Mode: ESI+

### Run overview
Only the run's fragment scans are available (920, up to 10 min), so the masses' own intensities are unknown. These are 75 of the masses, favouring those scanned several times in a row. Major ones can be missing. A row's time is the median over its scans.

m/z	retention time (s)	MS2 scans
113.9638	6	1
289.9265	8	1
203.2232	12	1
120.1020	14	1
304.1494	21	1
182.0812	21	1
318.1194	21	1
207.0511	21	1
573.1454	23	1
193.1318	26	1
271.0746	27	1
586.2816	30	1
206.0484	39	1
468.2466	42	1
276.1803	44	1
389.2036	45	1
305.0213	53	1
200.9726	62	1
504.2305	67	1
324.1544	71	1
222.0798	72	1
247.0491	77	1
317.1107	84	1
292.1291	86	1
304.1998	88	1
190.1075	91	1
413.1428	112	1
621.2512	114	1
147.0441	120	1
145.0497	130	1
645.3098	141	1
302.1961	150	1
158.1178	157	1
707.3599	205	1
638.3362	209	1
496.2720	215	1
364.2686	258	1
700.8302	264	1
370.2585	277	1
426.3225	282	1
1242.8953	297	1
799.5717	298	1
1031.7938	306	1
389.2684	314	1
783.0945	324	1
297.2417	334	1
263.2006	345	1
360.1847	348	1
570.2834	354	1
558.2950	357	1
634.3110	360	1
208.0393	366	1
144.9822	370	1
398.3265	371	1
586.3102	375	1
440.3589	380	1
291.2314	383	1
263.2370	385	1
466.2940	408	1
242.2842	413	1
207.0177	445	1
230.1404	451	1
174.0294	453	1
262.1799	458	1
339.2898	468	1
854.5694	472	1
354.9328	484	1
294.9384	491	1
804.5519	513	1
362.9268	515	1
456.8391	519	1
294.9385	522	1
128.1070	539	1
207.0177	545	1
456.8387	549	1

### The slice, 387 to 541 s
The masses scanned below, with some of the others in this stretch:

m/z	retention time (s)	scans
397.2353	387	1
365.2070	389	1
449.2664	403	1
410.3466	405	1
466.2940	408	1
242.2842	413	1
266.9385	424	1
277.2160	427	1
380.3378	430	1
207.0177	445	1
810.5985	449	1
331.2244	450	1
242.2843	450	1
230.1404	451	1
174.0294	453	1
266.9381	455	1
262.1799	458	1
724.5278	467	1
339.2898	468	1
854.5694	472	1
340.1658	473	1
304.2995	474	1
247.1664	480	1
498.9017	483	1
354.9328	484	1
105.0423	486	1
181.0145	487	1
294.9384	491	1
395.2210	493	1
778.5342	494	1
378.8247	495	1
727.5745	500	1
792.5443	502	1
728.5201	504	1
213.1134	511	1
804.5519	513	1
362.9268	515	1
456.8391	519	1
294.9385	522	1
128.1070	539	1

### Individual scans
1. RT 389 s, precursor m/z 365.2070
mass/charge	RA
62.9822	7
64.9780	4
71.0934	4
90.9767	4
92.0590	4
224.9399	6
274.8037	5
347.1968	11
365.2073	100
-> Ion formula probably C17H30N2NaO5+. This ion alone may not settle the call.

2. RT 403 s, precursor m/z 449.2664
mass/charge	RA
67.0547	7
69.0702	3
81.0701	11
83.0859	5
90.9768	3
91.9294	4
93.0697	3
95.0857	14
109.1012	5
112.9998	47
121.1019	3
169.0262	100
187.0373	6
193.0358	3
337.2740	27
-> [M+H]+ of C22H41O7P; a weak lead is CCCCCC=CCC=CCCCCCCCC(=O)OCC(O)COP(=O)(O)OC or something close to it.
Fragment ions:
- m/z 337.2740 C21H37O3+
- m/z 187.0373 C4H12O6P+
- m/z 169.0262 C4H10O5P+
- m/z 112.9998 CH6O4P+
- m/z 109.1012 C8H13+
- m/z 95.0857 C7H11+
- m/z 83.0859 C6H11+
- m/z 81.0701 C6H9+
- m/z 67.0547 C5H7+

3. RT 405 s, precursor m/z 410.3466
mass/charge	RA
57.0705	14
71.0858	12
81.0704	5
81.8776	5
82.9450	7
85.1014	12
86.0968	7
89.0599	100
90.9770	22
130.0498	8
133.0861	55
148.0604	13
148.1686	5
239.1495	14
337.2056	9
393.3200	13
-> [M+NH4]+ of C21H44O6; a weak lead is 2-[2-[2-[2-(2-undecoxyethoxy)ethoxy]ethoxy]ethoxy]ethanol, CCCCCCCCCCCOCCOCCOCCOCCOCCO or something close to it. Class: Organooxygen compounds.
Fragment ions:
- m/z 393.3200 C21H45O6+ (NH3 lost)
- m/z 239.1495 C10H23O6+
- m/z 85.1014 C6H13+
- m/z 81.0704 C6H9+
- m/z 71.0858 C5H11+
- m/z 57.0705 C4H9+

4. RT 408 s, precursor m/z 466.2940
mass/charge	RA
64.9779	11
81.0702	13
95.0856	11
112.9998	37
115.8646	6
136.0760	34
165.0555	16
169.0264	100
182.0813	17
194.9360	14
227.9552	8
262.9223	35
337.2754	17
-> Appears at about the same time as scan 2, and the two masses fit one molecule, C22H41O7P, as [M+H]+ there and [M+NH4]+ here. The ion is then C22H45NO7P+.
Fragment ions:
- m/z 337.2754 C21H37O3+
- m/z 182.0813 C9H12NO3+
- m/z 169.0264 C4H10O5P+
- m/z 165.0555 C9H9O3+
- m/z 136.0760 C8H10NO+
- m/z 112.9998 CH6O4P+
- m/z 95.0856 C7H11+
- m/z 81.0702 C6H9+

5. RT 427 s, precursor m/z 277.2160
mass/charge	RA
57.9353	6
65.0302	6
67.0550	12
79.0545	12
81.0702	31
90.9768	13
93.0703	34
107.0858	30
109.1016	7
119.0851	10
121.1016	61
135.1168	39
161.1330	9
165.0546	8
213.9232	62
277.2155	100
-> The ion is C18H29O2+.
Fragment ions:
- m/z 277.2155 precursor
- m/z 161.1330 C12H17+
- m/z 135.1168 C10H15+
- m/z 121.1016 C9H13+
- m/z 119.0851 C9H11+
- m/z 109.1016 C8H13+
- m/z 107.0858 C8H11+
- m/z 93.0703 C7H9+
- m/z 81.0702 C6H9+
- m/z 79.0545 C6H7+
- m/z 67.0550 C5H7+

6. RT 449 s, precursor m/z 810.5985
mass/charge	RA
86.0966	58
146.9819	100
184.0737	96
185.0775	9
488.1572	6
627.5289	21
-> The ion is C46H85NO8P+. A better scan would help confirm this.
Fragment ions:
- m/z 184.0737 C5H15NO4P+
- m/z 86.0966 C5H12N+

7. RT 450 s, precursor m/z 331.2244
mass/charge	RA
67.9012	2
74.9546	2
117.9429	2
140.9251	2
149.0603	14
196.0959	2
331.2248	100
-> Ion formula probably C19H32NaO3+. This ion alone may not settle the call.
Fragment ions:
- m/z 331.2248 precursor
- m/z 149.0603 C9H9O2+

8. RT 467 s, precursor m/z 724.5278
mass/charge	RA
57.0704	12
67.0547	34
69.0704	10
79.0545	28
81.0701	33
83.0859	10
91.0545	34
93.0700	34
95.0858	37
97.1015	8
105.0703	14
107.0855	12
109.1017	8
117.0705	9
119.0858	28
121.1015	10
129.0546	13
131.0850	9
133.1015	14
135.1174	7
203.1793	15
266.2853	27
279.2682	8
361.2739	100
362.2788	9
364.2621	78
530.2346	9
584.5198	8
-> The ion is C41H75NO7P+. Class: Glycerophospholipids.
Fragment ions:
- m/z 584.5198 C35H71NO3P+
- m/z 361.2739 C23H37O3+
- m/z 279.2682 C19H35O+
- m/z 266.2853 C18H36N+
- m/z 203.1793 C15H23+
- m/z 135.1174 C10H15+
- m/z 133.1015 C10H13+
- m/z 131.0850 C10H11+
- m/z 129.0546 C6H9O3+
- m/z 121.1015 C9H13+
- m/z 119.0858 C9H11+
- m/z 117.0705 C9H9+
- m/z 109.1017 C8H13+
- m/z 107.0855 C8H11+
- m/z 105.0703 C8H9+
- m/z 97.1015 C7H13+
- m/z 95.0858 C7H11+
- m/z 93.0700 C7H9+
- m/z 91.0545 C7H7+
- m/z 83.0859 C6H11+
- m/z 81.0701 C6H9+
- m/z 79.0545 C6H7+
- m/z 69.0704 C5H9+
- m/z 67.0547 C5H7+
- m/z 57.0704 C4H9+

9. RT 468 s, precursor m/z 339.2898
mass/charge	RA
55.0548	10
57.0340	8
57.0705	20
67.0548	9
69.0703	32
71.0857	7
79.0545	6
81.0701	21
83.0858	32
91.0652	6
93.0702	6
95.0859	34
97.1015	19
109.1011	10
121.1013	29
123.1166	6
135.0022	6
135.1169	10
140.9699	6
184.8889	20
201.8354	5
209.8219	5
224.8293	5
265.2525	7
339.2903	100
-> The ion is C21H39O3+. Class: Glycerolipids.
Fragment ions:
- m/z 339.2903 precursor
- m/z 265.2525 C18H33O+ (C3H6O2 lost)
- m/z 135.1169 C10H15+
- m/z 123.1166 C9H15+
- m/z 121.1013 C9H13+
- m/z 109.1011 C8H13+
- m/z 97.1015 C7H13+
- m/z 95.0859 C7H11+
- m/z 93.0702 C7H9+
- m/z 83.0858 C6H11+
- m/z 81.0701 C6H9+
- m/z 79.0545 C6H7+
- m/z 71.0857 C5H11+
- m/z 69.0703 C5H9+
- m/z 67.0548 C5H7+
- m/z 57.0705 C4H9+
- m/z 57.0340 C3H5O+
- m/z 55.0548 C4H7+

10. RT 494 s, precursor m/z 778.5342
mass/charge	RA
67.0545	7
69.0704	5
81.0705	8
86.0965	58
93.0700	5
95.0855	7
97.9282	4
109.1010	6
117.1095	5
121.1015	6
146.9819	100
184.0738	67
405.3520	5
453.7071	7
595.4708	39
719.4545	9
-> C42H78NNaO8P+; most likely C42H78NO8P as [M+Na]+. No structure assigned. Class: Glycerophospholipids.
Fragment ions:
- m/z 146.9819 C2H5NaO4P+
- m/z 121.1015 C9H13+
- m/z 109.1010 C8H13+
- m/z 95.0855 C7H11+
- m/z 93.0700 C7H9+
- m/z 86.0965 C5H12N+
- m/z 81.0705 C6H9+
- m/z 69.0704 C5H9+
- m/z 67.0545 C5H7+

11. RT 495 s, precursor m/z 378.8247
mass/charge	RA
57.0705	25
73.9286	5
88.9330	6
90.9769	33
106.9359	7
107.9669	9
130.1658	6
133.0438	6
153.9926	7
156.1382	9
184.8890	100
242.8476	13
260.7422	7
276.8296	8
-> Reads as inorganic or metal-containing ion.

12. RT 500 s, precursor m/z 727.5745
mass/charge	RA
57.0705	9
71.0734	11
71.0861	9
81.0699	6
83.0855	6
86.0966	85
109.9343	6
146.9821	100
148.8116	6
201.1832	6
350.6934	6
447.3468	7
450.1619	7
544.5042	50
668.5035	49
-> C39H81N2NaO6P+; most likely C39H81N2O6P as [M+Na]+. No structure assigned.
Fragment ions:
- m/z 668.5035 C36H72NNaO6P+ (C3H9N lost)
- m/z 146.9821 C2H5NaO4P+
- m/z 86.0966 C5H12N+
- m/z 83.0855 C6H11+
- m/z 81.0699 C6H9+
- m/z 71.0861 C5H11+
- m/z 57.0705 C4H9+

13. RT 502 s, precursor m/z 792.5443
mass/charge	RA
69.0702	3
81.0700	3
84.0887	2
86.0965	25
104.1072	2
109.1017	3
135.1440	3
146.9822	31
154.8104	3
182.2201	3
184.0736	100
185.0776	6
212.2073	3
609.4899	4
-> Ion formula probably C45H77NO8P+.

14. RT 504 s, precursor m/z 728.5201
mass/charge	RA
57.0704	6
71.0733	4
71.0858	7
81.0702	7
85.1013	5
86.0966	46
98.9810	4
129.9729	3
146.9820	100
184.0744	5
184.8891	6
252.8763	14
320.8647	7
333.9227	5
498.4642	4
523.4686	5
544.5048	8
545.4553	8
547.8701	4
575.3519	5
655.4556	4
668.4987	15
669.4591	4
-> Ion formula probably C38H76NNaO8P+. Class: Glycerophospholipids.
Fragment ions:
- m/z 668.4987 C36H72NNaO6P+ (C2H4O2 lost)
- m/z 544.5048 C34H67NNaO2+
- m/z 523.4686 C31H64NaO4+
- m/z 498.4642 C32H61NNaO+
- m/z 146.9820 C2H5NaO4P+
- m/z 86.0966 C5H12N+
- m/z 85.1013 C6H13+
- m/z 81.0702 C6H9+
- m/z 71.0858 C5H11+
- m/z 57.0704 C4H9+

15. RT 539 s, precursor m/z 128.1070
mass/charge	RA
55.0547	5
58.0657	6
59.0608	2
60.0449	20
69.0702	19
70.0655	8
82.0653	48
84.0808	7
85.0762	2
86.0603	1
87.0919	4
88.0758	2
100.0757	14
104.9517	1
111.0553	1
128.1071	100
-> Ion formula probably C7H14NO+. The call may need more than this one scan.
Fragment ions:
- m/z 128.1071 precursor
- m/z 100.0757 C5H10NO+ (C2H4 lost)
- m/z 88.0758 C4H10NO+ (C3H4 lost)
- m/z 84.0808 C5H10N+ (C2H4O lost)
- m/z 82.0653 C5H8N+ (C2H6O lost)
- m/z 70.0655 C4H8N+ (C3H6O lost)
- m/z 69.0702 C5H9+ (C2H5NO lost)
- m/z 60.0449 C2H6NO+ (C5H8 lost)
- m/z 58.0657 C3H8N+ (C4H6O lost)
- m/z 55.0547 C4H7+ (C3H7NO lost)

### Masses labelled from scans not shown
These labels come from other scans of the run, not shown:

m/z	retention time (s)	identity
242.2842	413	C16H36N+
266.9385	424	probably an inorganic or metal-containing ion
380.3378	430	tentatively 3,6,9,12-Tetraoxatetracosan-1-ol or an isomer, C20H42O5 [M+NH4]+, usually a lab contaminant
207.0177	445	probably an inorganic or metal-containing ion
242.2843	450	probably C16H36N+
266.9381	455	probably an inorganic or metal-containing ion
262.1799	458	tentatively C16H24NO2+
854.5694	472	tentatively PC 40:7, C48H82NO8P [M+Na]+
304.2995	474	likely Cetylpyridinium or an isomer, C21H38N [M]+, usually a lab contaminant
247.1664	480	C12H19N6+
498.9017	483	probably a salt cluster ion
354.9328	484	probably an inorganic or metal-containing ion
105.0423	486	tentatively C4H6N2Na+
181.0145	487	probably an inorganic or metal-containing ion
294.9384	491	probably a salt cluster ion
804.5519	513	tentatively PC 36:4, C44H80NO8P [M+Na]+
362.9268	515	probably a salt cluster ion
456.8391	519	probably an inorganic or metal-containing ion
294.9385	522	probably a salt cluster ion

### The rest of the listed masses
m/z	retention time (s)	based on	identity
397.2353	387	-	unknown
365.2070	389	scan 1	tentatively C17H30N2NaO5+
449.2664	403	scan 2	tentatively CCCCCC=CCC=CCCCCCCCC(=O)OCC(O)COP(=O)(O)OC or an isomer, C22H41O7P [M+H]+
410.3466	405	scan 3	tentatively 2-[2-[2-[2-(2-undecoxyethoxy)ethoxy]ethoxy]ethoxy]ethanol or an isomer, C21H44O6 [M+NH4]+, usually a lab contaminant
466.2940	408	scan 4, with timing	probably [M+NH4]+ of the molecule that gives 449.2664 (tentatively CCCCCC=CCC=CCCCCCCCC(=O)OCC(O)COP(=O)(O)OC or an isomer)
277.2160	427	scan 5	C18H29O2+
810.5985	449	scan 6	probably C46H85NO8P+
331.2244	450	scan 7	tentatively C19H32NaO3+
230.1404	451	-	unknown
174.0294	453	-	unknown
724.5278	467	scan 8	C41H75NO7P+
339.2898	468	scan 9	C21H39O3+
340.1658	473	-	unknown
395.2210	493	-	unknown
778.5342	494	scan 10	probably C42H78NO8P [M+Na]+
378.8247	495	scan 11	probably an inorganic or metal-containing ion
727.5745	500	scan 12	probably C39H81N2O6P [M+Na]+
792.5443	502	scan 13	perhaps an isotope peak of C45H77NO8P+
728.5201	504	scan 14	tentatively C38H76NNaO8P+
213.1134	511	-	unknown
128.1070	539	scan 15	tentatively C7H14NO+

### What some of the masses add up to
- At 403 s, 2 masses probably come from one molecule, tentatively CCCCCC=CCC=CCCCCCCCC(=O)OCC(O)COP(=O)(O)OC or an isomer (C22H41O7P): 449.2664 [M+H]+ and 466.2940 [M+NH4]+.